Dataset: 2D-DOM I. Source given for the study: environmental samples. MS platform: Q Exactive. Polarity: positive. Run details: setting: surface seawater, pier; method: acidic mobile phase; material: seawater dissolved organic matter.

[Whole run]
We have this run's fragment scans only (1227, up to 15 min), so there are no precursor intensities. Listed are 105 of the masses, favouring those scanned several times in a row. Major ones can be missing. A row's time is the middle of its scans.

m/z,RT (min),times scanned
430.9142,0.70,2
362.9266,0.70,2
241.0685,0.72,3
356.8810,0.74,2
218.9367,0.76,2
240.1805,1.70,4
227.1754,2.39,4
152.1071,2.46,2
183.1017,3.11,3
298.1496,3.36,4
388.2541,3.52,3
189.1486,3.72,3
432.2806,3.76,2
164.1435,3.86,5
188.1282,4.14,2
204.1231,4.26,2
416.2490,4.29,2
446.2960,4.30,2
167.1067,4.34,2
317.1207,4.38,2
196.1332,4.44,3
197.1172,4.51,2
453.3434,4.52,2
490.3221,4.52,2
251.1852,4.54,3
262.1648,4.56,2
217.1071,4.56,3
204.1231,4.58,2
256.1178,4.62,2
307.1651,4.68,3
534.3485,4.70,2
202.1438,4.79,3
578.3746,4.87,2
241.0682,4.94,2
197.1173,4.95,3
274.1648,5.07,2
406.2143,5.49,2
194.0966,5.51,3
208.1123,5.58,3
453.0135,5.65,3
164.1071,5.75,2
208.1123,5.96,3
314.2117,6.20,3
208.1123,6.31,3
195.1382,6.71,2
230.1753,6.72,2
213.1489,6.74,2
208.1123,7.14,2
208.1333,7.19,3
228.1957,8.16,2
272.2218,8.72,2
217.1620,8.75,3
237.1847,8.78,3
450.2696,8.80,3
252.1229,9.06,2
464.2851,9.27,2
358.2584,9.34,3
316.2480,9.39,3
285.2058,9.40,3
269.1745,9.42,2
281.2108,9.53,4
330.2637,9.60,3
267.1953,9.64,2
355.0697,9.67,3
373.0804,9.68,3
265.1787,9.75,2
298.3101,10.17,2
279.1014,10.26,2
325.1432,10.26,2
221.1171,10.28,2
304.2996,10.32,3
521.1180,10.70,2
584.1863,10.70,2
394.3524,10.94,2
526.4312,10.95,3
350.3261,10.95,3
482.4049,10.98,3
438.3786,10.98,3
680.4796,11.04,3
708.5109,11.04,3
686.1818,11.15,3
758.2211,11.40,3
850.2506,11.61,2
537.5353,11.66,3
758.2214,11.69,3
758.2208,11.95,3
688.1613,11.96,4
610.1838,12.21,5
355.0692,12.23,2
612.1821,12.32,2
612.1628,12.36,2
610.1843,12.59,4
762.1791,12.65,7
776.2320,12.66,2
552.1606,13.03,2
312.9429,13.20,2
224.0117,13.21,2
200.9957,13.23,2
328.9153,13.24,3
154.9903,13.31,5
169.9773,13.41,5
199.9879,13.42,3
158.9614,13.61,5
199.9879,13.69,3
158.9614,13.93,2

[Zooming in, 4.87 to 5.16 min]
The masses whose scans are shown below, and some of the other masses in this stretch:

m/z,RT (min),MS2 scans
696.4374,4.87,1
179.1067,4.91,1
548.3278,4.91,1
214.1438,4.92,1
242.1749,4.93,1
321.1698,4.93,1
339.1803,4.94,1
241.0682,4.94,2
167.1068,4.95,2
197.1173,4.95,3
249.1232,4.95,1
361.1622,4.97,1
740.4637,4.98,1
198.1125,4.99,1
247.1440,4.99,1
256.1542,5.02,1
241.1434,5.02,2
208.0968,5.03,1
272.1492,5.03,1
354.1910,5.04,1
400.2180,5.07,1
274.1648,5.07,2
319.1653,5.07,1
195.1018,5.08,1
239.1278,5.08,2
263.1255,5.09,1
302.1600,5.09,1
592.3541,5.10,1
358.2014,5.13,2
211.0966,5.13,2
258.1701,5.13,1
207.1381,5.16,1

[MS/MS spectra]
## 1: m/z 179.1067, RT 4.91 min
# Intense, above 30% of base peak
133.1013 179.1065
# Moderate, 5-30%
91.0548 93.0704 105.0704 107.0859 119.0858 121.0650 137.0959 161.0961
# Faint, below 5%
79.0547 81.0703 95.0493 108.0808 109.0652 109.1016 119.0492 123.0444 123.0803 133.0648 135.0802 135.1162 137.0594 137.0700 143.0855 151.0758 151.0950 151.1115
Composition C11H15O2+; not identified further. May be an in-source fragment.
Assigned peaks: m/z 79.0547 C6H7+ (C5H8O2 lost) | m/z 81.0703 C6H9+ (C5H6O2 lost) | m/z 91.0548 C7H7+ (C4H8O2 lost) | m/z 93.0704 C7H9+ (C4H6O2 lost) | m/z 95.0493 C6H7O+ (C5H8O lost) | m/z 105.0704 C8H9+ (C3H6O2 lost) | m/z 107.0859 C8H11+ (C3H4O2 lost) | m/z 109.0652 C7H9O+ (C4H6O lost) | m/z 109.1016 C8H13+ (C3H2O2 lost) | m/z 119.0492 C8H7O+ (C3H8O lost) | m/z 119.0858 C9H11+ (C2H4O2 lost) | m/z 121.0650 C8H9O+ (C3H6O lost) | m/z 123.0444 C7H7O2+ (C4H8 lost) | m/z 123.0803 C8H11O+ (C3H4O lost) | m/z 133.0648 C9H9O+ (C2H6O lost) | m/z 133.1013 C10H13+ (CH2O2 lost) | m/z 135.0802 C9H11O+ (C2H4O lost) | m/z 135.1162 C10H15+ (CO2 lost) | m/z 137.0594 C8H9O2+ (C3H6 lost) | m/z 137.0959 C9H13O+ (C2H2O lost) | m/z 143.0855 C11H11+ (2 H2O lost) | m/z 151.0758 C9H11O2+ (C2H4 lost) | m/z 151.1115 C10H15O+ (CO lost) | m/z 161.0961 C11H13O+ (H2O lost) | m/z 179.1065 C11H15O2+ precursor

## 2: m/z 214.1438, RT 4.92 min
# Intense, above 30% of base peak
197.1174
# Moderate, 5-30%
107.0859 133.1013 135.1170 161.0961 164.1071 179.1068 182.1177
Composition C11H20NO3+; not identified further.
Assigned peaks: m/z 107.0859 C8H11+ (C3H9NO3 lost) | m/z 133.1013 C10H13+ | m/z 135.1170 C10H15+ (CH5NO3 lost) | m/z 161.0961 C11H13O+ (2 H2O + NH3 lost) | m/z 164.1071 C10H14NO+ | m/z 179.1068 C11H15O2+ (H2O + NH3 lost) | m/z 182.1177 C10H16NO2+ (CH4O lost) | m/z 197.1174 C11H17O3+ (NH3 lost)

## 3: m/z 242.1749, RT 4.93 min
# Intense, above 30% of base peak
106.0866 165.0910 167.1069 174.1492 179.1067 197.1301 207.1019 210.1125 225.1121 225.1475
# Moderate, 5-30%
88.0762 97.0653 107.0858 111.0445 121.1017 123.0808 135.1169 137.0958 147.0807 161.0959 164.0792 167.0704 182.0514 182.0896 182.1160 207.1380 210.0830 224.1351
Best ion formula, uncertain: C13H24NO3+.

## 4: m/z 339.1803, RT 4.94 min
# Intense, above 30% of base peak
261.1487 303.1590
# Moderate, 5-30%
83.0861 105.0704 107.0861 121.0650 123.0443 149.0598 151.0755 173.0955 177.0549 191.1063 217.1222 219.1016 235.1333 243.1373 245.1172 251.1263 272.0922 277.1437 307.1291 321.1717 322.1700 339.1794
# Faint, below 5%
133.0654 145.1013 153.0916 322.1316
C18H27O6+; most likely C18H26O6 as [M+H]+. No structure assigned.
Assigned peaks: m/z 83.0861 C6H11+ | m/z 105.0704 C8H9+ | m/z 107.0861 C8H11+ | m/z 121.0650 C8H9O+ | m/z 123.0443 C7H7O2+ | m/z 133.0654 C9H9O+ | m/z 145.1013 C11H13+ (C7H14O6 lost) | m/z 149.0598 C9H9O2+ (C9H18O4 lost) | m/z 151.0755 C9H11O2+ (C9H16O4 lost) | m/z 153.0916 C9H13O2+ (C9H14O4 lost) | m/z 173.0955 C12H13O+ (C6H14O5 lost) | m/z 177.0549 C10H9O3+ (C8H18O3 lost) | m/z 191.1063 C12H15O2+ (C6H12O4 lost) | m/z 217.1222 C14H17O2+ (C4H10O4 lost) | m/z 219.1016 C13H15O3+ (C5H12O3 lost) | m/z 235.1333 C14H19O3+ (C4H8O3 lost) | m/z 245.1172 C15H17O3+ | m/z 261.1487 C16H21O3+ (C2H6O3 lost) | m/z 277.1437 C16H21O4+ (C2H6O2 lost) | m/z 303.1590 C18H23O4+ (2 H2O lost) | m/z 339.1794 C18H27O6+ precursor

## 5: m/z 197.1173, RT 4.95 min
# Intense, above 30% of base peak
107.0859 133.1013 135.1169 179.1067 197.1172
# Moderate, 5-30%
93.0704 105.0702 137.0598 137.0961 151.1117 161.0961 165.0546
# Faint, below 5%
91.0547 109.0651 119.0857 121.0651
C11H16O3, seen as [M+H]+. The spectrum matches Loliolide, CC1(C)CC(O)CC2(C)OC(=O)C=C12 (MSI level 2).
Assigned peaks: m/z 91.0547 C7H7+ (C4H10O3 lost) | m/z 93.0704 C7H9+ (C4H8O3 lost) | m/z 105.0702 C8H9+ (C3H8O3 lost) | m/z 107.0859 C8H11+ (C3H6O3 lost) | m/z 109.0651 C7H9O+ (C4H8O2 lost) | m/z 119.0857 C9H11+ (C2H6O3 lost) | m/z 121.0651 C8H9O+ (C3H8O2 lost) | m/z 133.1013 C10H13+ (CH2O2 + H2O lost) | m/z 135.1169 C10H15+ (CH2O3 lost) | m/z 137.0598 C8H9O2+ (C3H8O lost) | m/z 137.0961 C9H13O+ (C2H4O2 lost) | m/z 151.1117 C10H15O+ (CH2O2 lost) | m/z 161.0961 C11H13O+ (2 H2O lost) | m/z 179.1067 C11H15O2+ (H2O lost) | m/z 197.1172 C11H17O3+ precursor

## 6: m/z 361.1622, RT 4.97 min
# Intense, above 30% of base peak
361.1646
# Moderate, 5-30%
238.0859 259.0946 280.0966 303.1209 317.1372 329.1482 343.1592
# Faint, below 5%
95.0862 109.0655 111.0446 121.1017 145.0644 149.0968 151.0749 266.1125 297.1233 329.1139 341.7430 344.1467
Elutes with scan 4, and together they fit one molecule, C18H26O6, as [M+H]+ there and [M+Na]+ here. So this ion is probably C18H26NaO6+.
Assigned peaks: m/z 95.0862 C7H11+ | m/z 109.0655 C7H9O+ | m/z 111.0446 C6H7O2+ | m/z 121.1017 C9H13+ | m/z 145.0644 C10H9O+ | m/z 149.0968 C10H13O+ | m/z 151.0749 C9H11O2+ | m/z 259.0946 C13H16NaO4+ (C5H10O2 lost) | m/z 303.1209 C15H20NaO5+ (C3H6O lost) | m/z 317.1372 C16H22NaO5+ (C2H4O lost) | m/z 361.1646 C18H26NaO6+ precursor

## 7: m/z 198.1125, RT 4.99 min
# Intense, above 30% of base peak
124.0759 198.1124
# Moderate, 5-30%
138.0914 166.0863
Composition C10H16NO3+; not identified further.
Assigned peaks: m/z 124.0759 C7H10NO+ (C3H6O2 lost) | m/z 138.0914 C8H12NO+ (C2H4O2 lost) | m/z 166.0863 C9H12NO2+ (CH4O lost) | m/z 198.1124 C10H16NO3+ precursor

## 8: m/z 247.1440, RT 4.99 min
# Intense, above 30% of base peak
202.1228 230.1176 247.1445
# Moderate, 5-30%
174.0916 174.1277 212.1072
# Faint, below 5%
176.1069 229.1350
Composition C14H19N2O2+; not identified further.
Assigned peaks: m/z 174.0916 C11H12NO+ (C3H7NO lost) | m/z 174.1277 C12H16N+ (C2H3NO2 lost) | m/z 176.1069 C11H14NO+ (C3H5NO lost) | m/z 202.1228 C13H16NO+ (CH3NO lost) | m/z 212.1072 C14H14NO+ (H2O + NH3 lost) | m/z 229.1350 C14H17N2O+ (H2O lost) | m/z 230.1176 C14H16NO2+ (NH3 lost) | m/z 247.1445 C14H19N2O2+ precursor

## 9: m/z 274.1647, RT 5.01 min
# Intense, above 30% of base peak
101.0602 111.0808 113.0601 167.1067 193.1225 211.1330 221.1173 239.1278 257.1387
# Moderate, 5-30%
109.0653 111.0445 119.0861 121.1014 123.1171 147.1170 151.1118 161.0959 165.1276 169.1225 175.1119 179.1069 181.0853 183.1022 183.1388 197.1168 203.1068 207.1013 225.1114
Composition C13H24NO5+; not identified further.
Assigned peaks: m/z 101.0602 C5H9O2+ (C8H15NO3 lost) | m/z 109.0653 C7H9O+ (C6H15NO4 lost) | m/z 111.0445 C6H7O2+ (C7H17NO3 lost) | m/z 111.0808 C7H11O+ (C6H13NO4 lost) | m/z 113.0601 C6H9O2+ (C7H15NO3 lost) | m/z 119.0861 C9H11+ | m/z 121.1014 C9H13+ (C4H11NO5 lost) | m/z 123.1171 C9H15+ (C4H9NO5 lost) | m/z 147.1170 C11H15+ | m/z 151.1118 C10H15O+ (C3H9NO4 lost) | m/z 161.0959 C11H13O+ | m/z 165.1276 C11H17O+ (C2H7NO4 lost) | m/z 167.1067 C10H15O2+ (C3H9NO3 lost) | m/z 169.1225 C10H17O2+ (C3H7NO3 lost) | m/z 175.1119 C12H15O+ | m/z 179.1069 C11H15O2+ | m/z 183.1022 C10H15O3+ (C3H9NO2 lost) | m/z 183.1388 C11H19O2+ (C2H5NO3 lost) | m/z 193.1225 C12H17O2+ | m/z 197.1168 C11H17O3+ (C2H7NO2 lost) | m/z 203.1068 C13H15O2+ | m/z 207.1013 C12H15O3+ | m/z 211.1330 C12H19O3+ (CH5NO2 lost) | m/z 221.1173 C13H17O3+ (2 H2O + NH3 lost) | m/z 239.1278 C13H19O4+ (H2O + NH3 lost) | m/z 257.1387 C13H21O5+ (NH3 lost)

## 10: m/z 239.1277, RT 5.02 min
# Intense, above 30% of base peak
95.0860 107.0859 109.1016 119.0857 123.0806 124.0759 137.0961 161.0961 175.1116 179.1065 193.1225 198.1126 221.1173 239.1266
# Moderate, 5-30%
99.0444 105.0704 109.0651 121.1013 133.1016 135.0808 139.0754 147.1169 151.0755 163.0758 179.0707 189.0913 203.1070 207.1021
Losses from the precursor: H2O to 221.1173, CH2O2 to 193.1225, C2H4O2 to 179.1065, CH2O2 + H2O to 175.1116. Small ions: 161.0961 C11H13O+, 147.1169 C11H15+, 137.0961 C9H13O+, 135.0808 C9H11O+, 133.1016 C10H13+, 123.0806 C8H11O+, 121.1013 C9H13+, 119.0857 C9H11+, 109.1016 C8H13+, 109.0651 C7H9O+, 107.0859 C8H11+, 105.0704 C8H9+, 99.0444 C5H7O2+, 95.0860 C7H11+. No confident formula. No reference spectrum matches.

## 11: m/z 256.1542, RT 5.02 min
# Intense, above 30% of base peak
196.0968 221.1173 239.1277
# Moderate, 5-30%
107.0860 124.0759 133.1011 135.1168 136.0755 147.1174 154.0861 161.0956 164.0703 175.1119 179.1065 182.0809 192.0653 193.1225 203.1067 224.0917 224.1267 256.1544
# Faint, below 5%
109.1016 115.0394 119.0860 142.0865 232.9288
Composition C13H22NO4+; not identified further.
Assigned peaks: m/z 107.0860 C8H11+ (C5H11NO4 lost) | m/z 109.1016 C8H13+ (C5H9NO4 lost) | m/z 115.0394 C5H7O3+ (C8H15NO lost) | m/z 119.0860 C9H11+ (C4H11NO4 lost) | m/z 133.1011 C10H13+ (C3H9NO4 lost) | m/z 135.1168 C10H15+ (C3H7NO4 lost) | m/z 147.1174 C11H15+ (C2H7NO4 lost) | m/z 154.0861 C8H12NO2+ (C5H10O2 lost) | m/z 161.0956 C11H13O+ | m/z 175.1119 C12H15O+ | m/z 179.1065 C11H15O2+ (C2H7NO2 lost) | m/z 182.0809 C9H12NO3+ (C4H10O lost) | m/z 193.1225 C12H17O2+ (CH5NO2 lost) | m/z 196.0968 C10H14NO3+ (C3H8O lost) | m/z 203.1067 C13H15O2+ (2 H2O + NH3 lost) | m/z 221.1173 C13H17O3+ (H2O + NH3 lost) | m/z 239.1277 C13H19O4+ (NH3 lost) | m/z 256.1544 C13H22NO4+ precursor

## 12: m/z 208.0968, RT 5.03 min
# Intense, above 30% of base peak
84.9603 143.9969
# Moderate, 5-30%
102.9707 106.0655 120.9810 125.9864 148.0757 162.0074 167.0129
Best ion formula, uncertain: C11H14NO3+. May be an in-source fragment. Much of the strong signal is not assigned to this ion.

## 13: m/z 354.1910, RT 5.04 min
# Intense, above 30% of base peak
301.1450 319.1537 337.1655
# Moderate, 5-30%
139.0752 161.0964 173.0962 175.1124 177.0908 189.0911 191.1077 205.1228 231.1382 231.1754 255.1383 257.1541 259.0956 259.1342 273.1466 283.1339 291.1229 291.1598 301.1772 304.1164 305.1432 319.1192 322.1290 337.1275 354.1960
C18H28NO6+; most likely C18H24O6 as [M+NH4]+. No structure assigned.
Assigned peaks: m/z 139.0752 C8H11O2+ | m/z 161.0964 C11H13O+ (C7H15NO5 lost) | m/z 173.0962 C12H13O+ (C6H15NO5 lost) | m/z 175.1124 C12H15O+ (C6H13NO5 lost) | m/z 177.0908 C11H13O2+ (C7H15NO4 lost) | m/z 189.0911 C12H13O2+ (C6H15NO4 lost) | m/z 191.1077 C12H15O2+ (C6H13NO4 lost) | m/z 205.1228 C13H17O2+ (C5H11NO4 lost) | m/z 231.1382 C15H19O2+ (C3H9NO4 lost) | m/z 231.1754 C16H23O+ (C2H5NO5 lost) | m/z 255.1383 C17H19O2+ | m/z 257.1541 C17H21O2+ | m/z 259.1342 C16H19O3+ | m/z 283.1339 C18H19O3+ | m/z 291.1229 C16H19O5+ | m/z 291.1598 C17H23O4+ (CH5NO2 lost) | m/z 301.1450 C18H21O4+ (2 H2O + NH3 lost) | m/z 337.1655 C18H25O6+ (NH3 lost) | m/z 354.1960 C18H28NO6+ precursor

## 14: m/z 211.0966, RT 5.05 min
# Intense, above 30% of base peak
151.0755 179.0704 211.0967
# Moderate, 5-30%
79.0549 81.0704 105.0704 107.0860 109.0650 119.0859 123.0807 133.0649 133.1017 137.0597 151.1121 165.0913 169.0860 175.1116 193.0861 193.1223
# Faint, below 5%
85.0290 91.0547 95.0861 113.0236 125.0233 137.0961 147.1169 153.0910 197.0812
C11H15O4+; most likely C11H14O4 as [M+H]+. No structure assigned.
Assigned peaks: m/z 79.0549 C6H7+ (C5H8O4 lost) | m/z 81.0704 C6H9+ (C5H6O4 lost) | m/z 85.0290 C4H5O2+ (C7H10O2 lost) | m/z 91.0547 C7H7+ (C4H8O4 lost) | m/z 95.0861 C7H11+ (C4H4O4 lost) | m/z 105.0704 C8H9+ (C3H6O4 lost) | m/z 107.0860 C8H11+ (C3H4O4 lost) | m/z 109.0650 C7H9O+ (C4H6O3 lost) | m/z 113.0236 C5H5O3+ (C6H10O lost) | m/z 119.0859 C9H11+ (C2H4O4 lost) | m/z 123.0807 C8H11O+ (C3H4O3 lost) | m/z 125.0233 C6H5O3+ (C5H10O lost) | m/z 133.0649 C9H9O+ (C2H6O3 lost) | m/z 133.1017 C10H13+ (CH2O4 lost) | m/z 137.0597 C8H9O2+ (C3H6O2 lost) | m/z 137.0961 C9H13O+ (C2H2O3 lost) | m/z 151.0755 C9H11O2+ (C2H4O2 lost) | m/z 153.0910 C9H13O2+ (C2H2O2 lost) | m/z 165.0913 C10H13O2+ (CH2O2 lost) | m/z 169.0860 C9H13O3+ (C2H2O lost) | m/z 179.0704 C10H11O3+ (CH4O lost) | m/z 193.0861 C11H13O3+ (H2O lost) | m/z 197.0812 C10H13O4+ (CH2 lost) | m/z 211.0967 C11H15O4+ precursor

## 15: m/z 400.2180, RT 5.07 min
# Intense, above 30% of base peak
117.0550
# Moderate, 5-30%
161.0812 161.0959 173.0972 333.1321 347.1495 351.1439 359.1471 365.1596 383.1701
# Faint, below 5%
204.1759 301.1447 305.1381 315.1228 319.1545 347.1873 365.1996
Best ion formula, uncertain: C16H34NO10+.
Assigned peaks: m/z 117.0550 C5H9O3+ | m/z 161.0812 C7H13O4+ | m/z 161.0959 C11H13O+ | m/z 173.0972 C12H13O+ | m/z 204.1759 C14H22N+
Possible structures for C16H30O10 [M+NH4]+ (probability): O=C(O)CCOCCOCCOCCOCCOCCOCCC(=O)O 20% | COC(=O)COCCOCCOCCOCCOCCOCCC(=O)O 5% | COC(=O)COCCOCCOCCOCCOCCOCC(=O)OC 3% | other 72%

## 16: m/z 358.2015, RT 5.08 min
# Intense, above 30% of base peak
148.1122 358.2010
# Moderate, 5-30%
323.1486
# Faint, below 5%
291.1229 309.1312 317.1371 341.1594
Composition C21H28NO4+; not identified further. A better scan would help confirm this.
Assigned peaks: m/z 148.1122 C10H14N+ | m/z 358.2010 C21H28NO4+ precursor

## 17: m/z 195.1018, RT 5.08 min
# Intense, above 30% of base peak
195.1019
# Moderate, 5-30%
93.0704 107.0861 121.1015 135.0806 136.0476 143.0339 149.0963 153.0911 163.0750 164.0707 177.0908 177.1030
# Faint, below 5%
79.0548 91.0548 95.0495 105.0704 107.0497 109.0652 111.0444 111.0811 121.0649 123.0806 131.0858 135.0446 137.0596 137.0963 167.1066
Composition C11H15O3+; not identified further.
Assigned peaks: m/z 79.0548 C6H7+ (C5H8O3 lost) | m/z 91.0548 C7H7+ (C4H8O3 lost) | m/z 93.0704 C7H9+ (C4H6O3 lost) | m/z 95.0495 C6H7O+ (C5H8O2 lost) | m/z 105.0704 C8H9+ (C3H6O3 lost) | m/z 107.0497 C7H7O+ (C4H8O2 lost) | m/z 107.0861 C8H11+ (C3H4O3 lost) | m/z 109.0652 C7H9O+ (C4H6O2 lost) | m/z 111.0444 C6H7O2+ (C5H8O lost) | m/z 111.0811 C7H11O+ (C4H4O2 lost) | m/z 121.0649 C8H9O+ (C3H6O2 lost) | m/z 121.1015 C9H13+ (C2H2O3 lost) | m/z 123.0806 C8H11O+ (C3H4O2 lost) | m/z 131.0858 C10H11+ (CH2O2 + H2O lost) | m/z 135.0446 C8H7O2+ (C3H8O lost) | m/z 135.0806 C9H11O+ (C2H4O2 lost) | m/z 137.0596 C8H9O2+ (C3H6O lost) | m/z 137.0963 C9H13O+ (C2H2O2 lost) | m/z 149.0963 C10H13O+ (CH2O2 lost) | m/z 153.0911 C9H13O2+ (C2H2O lost) | m/z 163.0750 C10H11O2+ (CH4O lost) | m/z 167.1066 C10H15O2+ (CO lost) | m/z 177.0908 C11H13O2+ (H2O lost) | m/z 195.1019 C11H15O3+ precursor

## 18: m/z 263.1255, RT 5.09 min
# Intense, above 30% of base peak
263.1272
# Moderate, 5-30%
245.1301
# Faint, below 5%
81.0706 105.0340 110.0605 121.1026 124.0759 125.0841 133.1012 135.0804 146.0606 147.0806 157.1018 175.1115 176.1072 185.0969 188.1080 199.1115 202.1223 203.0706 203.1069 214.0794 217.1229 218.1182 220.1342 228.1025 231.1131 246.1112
Composition C13H20NaO4+; not identified further. Another ion of the same compound would help confirm this.

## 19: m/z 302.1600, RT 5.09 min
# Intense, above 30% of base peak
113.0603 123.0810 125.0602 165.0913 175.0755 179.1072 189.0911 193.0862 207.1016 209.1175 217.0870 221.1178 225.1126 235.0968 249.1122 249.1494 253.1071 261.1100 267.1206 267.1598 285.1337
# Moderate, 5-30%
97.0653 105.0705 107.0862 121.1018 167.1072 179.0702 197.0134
C14H24NO6+; most likely C14H20O6 as [M+NH4]+. No structure assigned.
Assigned peaks: m/z 97.0653 C6H9O+ | m/z 105.0705 C8H9+ (C6H15NO6 lost) | m/z 107.0862 C8H11+ (C6H13NO6 lost) | m/z 113.0603 C6H9O2+ (C8H15NO4 lost) | m/z 121.1018 C9H13+ (C5H11NO6 lost) | m/z 123.0810 C8H11O+ (C6H13NO5 lost) | m/z 125.0602 C7H9O2+ (C7H15NO4 lost) | m/z 165.0913 C10H13O2+ (C4H11NO4 lost) | m/z 167.1072 C10H15O2+ (C4H9NO4 lost) | m/z 175.0755 C11H11O2+ | m/z 179.1072 C11H15O2+ (C3H9NO4 lost) | m/z 189.0911 C12H13O2+ | m/z 193.0862 C11H13O3+ | m/z 207.1016 C12H15O3+ | m/z 209.1175 C12H17O3+ (C2H7NO3 lost) | m/z 217.0870 C13H13O3+ | m/z 221.1178 C13H17O3+ | m/z 225.1126 C12H17O4+ (C2H7NO2 lost) | m/z 235.0968 C13H15O4+ | m/z 249.1122 C14H17O4+ (2 H2O + NH3 lost) | m/z 253.1071 C13H17O5+ | m/z 285.1337 C14H21O6+ (NH3 lost)

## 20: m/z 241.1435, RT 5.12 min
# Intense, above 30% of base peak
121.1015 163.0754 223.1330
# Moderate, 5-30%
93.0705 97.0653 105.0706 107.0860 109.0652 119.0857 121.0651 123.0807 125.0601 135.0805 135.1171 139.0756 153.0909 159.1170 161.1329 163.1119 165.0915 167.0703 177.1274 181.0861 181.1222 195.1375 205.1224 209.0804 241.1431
Composition C13H21O4+; not identified further.
Assigned peaks: m/z 93.0705 C7H9+ (C6H12O4 lost) | m/z 97.0653 C6H9O+ (C7H12O3 lost) | m/z 105.0706 C8H9+ (C5H12O4 lost) | m/z 107.0860 C8H11+ (C5H10O4 lost) | m/z 109.0652 C7H9O+ (C6H12O3 lost) | m/z 119.0857 C9H11+ (C4H10O4 lost) | m/z 121.0651 C8H9O+ (C5H12O3 lost) | m/z 121.1015 C9H13+ (C4H8O4 lost) | m/z 123.0807 C8H11O+ (C5H10O3 lost) | m/z 125.0601 C7H9O2+ (C6H12O2 lost) | m/z 135.0805 C9H11O+ (C4H10O3 lost) | m/z 135.1171 C10H15+ (C3H6O4 lost) | m/z 139.0756 C8H11O2+ (C5H10O2 lost) | m/z 153.0909 C9H13O2+ (C4H8O2 lost) | m/z 159.1170 C12H15+ | m/z 161.1329 C12H17+ (CH4O4 lost) | m/z 163.0754 C10H11O2+ | m/z 163.1119 C11H15O+ (C2H6O3 lost) | m/z 165.0915 C10H13O2+ (C3H8O2 lost) | m/z 167.0703 C9H11O3+ (C4H10O lost) | m/z 177.1274 C12H17O+ (CH2O2 + H2O lost) | m/z 181.0861 C10H13O3+ (C3H8O lost) | m/z 181.1222 C11H17O2+ (C2H4O2 lost) | m/z 195.1375 C12H19O2+ (CH2O2 lost) | m/z 205.1224 C13H17O2+ (2 H2O lost) | m/z 223.1330 C13H19O3+ (H2O lost) | m/z 241.1431 C13H21O4+ precursor

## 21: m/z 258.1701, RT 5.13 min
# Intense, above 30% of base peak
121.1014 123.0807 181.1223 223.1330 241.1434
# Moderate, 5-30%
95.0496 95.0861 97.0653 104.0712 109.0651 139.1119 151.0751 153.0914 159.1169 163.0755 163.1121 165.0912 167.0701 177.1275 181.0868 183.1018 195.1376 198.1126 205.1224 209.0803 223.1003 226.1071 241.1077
Composition C13H24NO4+; not identified further.
Assigned peaks: m/z 95.0496 C6H7O+ (C7H17NO3 lost) | m/z 95.0861 C7H11+ (C6H13NO4 lost) | m/z 97.0653 C6H9O+ (C7H15NO3 lost) | m/z 109.0651 C7H9O+ (C6H15NO3 lost) | m/z 121.1014 C9H13+ (C4H11NO4 lost) | m/z 123.0807 C8H11O+ (C5H13NO3 lost) | m/z 139.1119 C9H15O+ (C4H9NO3 lost) | m/z 153.0914 C9H13O2+ (C4H11NO2 lost) | m/z 159.1169 C12H15+ | m/z 163.0755 C10H11O2+ | m/z 163.1121 C11H15O+ | m/z 165.0912 C10H13O2+ | m/z 177.1275 C12H17O+ | m/z 181.0868 C10H13O3+ | m/z 181.1223 C11H17O2+ (C2H7NO2 lost) | m/z 183.1018 C10H15O3+ (C3H9NO lost) | m/z 195.1376 C12H19O2+ (CH5NO2 lost) | m/z 198.1126 C10H16NO3+ (C3H8O lost) | m/z 205.1224 C13H17O2+ (2 H2O + NH3 lost) | m/z 223.1330 C13H19O3+ (H2O + NH3 lost) | m/z 241.1434 C13H21O4+ (NH3 lost)

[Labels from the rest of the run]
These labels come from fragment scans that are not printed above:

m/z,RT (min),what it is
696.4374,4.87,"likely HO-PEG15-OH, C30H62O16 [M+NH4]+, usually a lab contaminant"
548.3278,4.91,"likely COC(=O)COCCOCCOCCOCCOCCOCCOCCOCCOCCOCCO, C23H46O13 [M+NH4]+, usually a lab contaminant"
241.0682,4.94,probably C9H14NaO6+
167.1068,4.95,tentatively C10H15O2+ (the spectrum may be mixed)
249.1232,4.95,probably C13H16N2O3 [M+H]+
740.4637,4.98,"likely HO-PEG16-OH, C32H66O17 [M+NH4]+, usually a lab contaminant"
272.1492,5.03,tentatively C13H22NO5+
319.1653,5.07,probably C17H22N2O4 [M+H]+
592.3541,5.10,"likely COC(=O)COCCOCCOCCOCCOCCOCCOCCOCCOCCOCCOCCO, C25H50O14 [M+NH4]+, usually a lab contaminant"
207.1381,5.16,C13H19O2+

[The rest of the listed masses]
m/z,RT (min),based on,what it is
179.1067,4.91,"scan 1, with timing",probably [M+H-H2O]+ of the molecule that gives 197.1173 (putatively Loliolide)
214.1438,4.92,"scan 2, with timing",probably [M+NH4]+ of the molecule that gives 197.1173 (putatively Loliolide)
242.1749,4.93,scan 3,tentatively C13H24NO3+
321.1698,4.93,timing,probably [M+H-H2O]+ of the molecule that gives 339.1803 (C18H26O6)
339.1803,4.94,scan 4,probably C18H26O6 [M+H]+
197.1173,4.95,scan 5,"putatively Loliolide, C11H16O3 [M+H]+"
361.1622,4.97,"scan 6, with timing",probably [M+Na]+ of the molecule that gives 339.1803 (C18H26O6)
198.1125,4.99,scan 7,C10H16NO3+
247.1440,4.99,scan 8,C14H19N2O2+
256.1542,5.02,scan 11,C13H22NO4+
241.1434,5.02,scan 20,C13H21O4+
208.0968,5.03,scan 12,tentatively C11H14NO3+ (the spectrum may be mixed)
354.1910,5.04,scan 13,probably C18H24O6 [M+NH4]+
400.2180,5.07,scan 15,tentatively C16H34NO10+
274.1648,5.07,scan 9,C13H24NO5+
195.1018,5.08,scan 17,C11H15O3+
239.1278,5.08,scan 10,no label
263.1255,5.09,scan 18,probably C13H20NaO4+
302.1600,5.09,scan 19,probably C14H20O6 [M+NH4]+
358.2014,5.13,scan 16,probably C21H28NO4+
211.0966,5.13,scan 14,probably C11H14O4 [M+H]+
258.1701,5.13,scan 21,C13H24NO4+

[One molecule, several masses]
- At 4.94 min, 3 masses probably come from one molecule, C18H26O6: 339.1803 [M+H]+, 361.1622 [M+Na]+ and 321.1698 [M+H-H2O]+.
- At 4.95 min, 3 masses probably come from one molecule, putatively Loliolide (C11H16O3): 197.1173 [M+H]+, 214.1438 [M+NH4]+ and 179.1067 [M+H-H2O]+.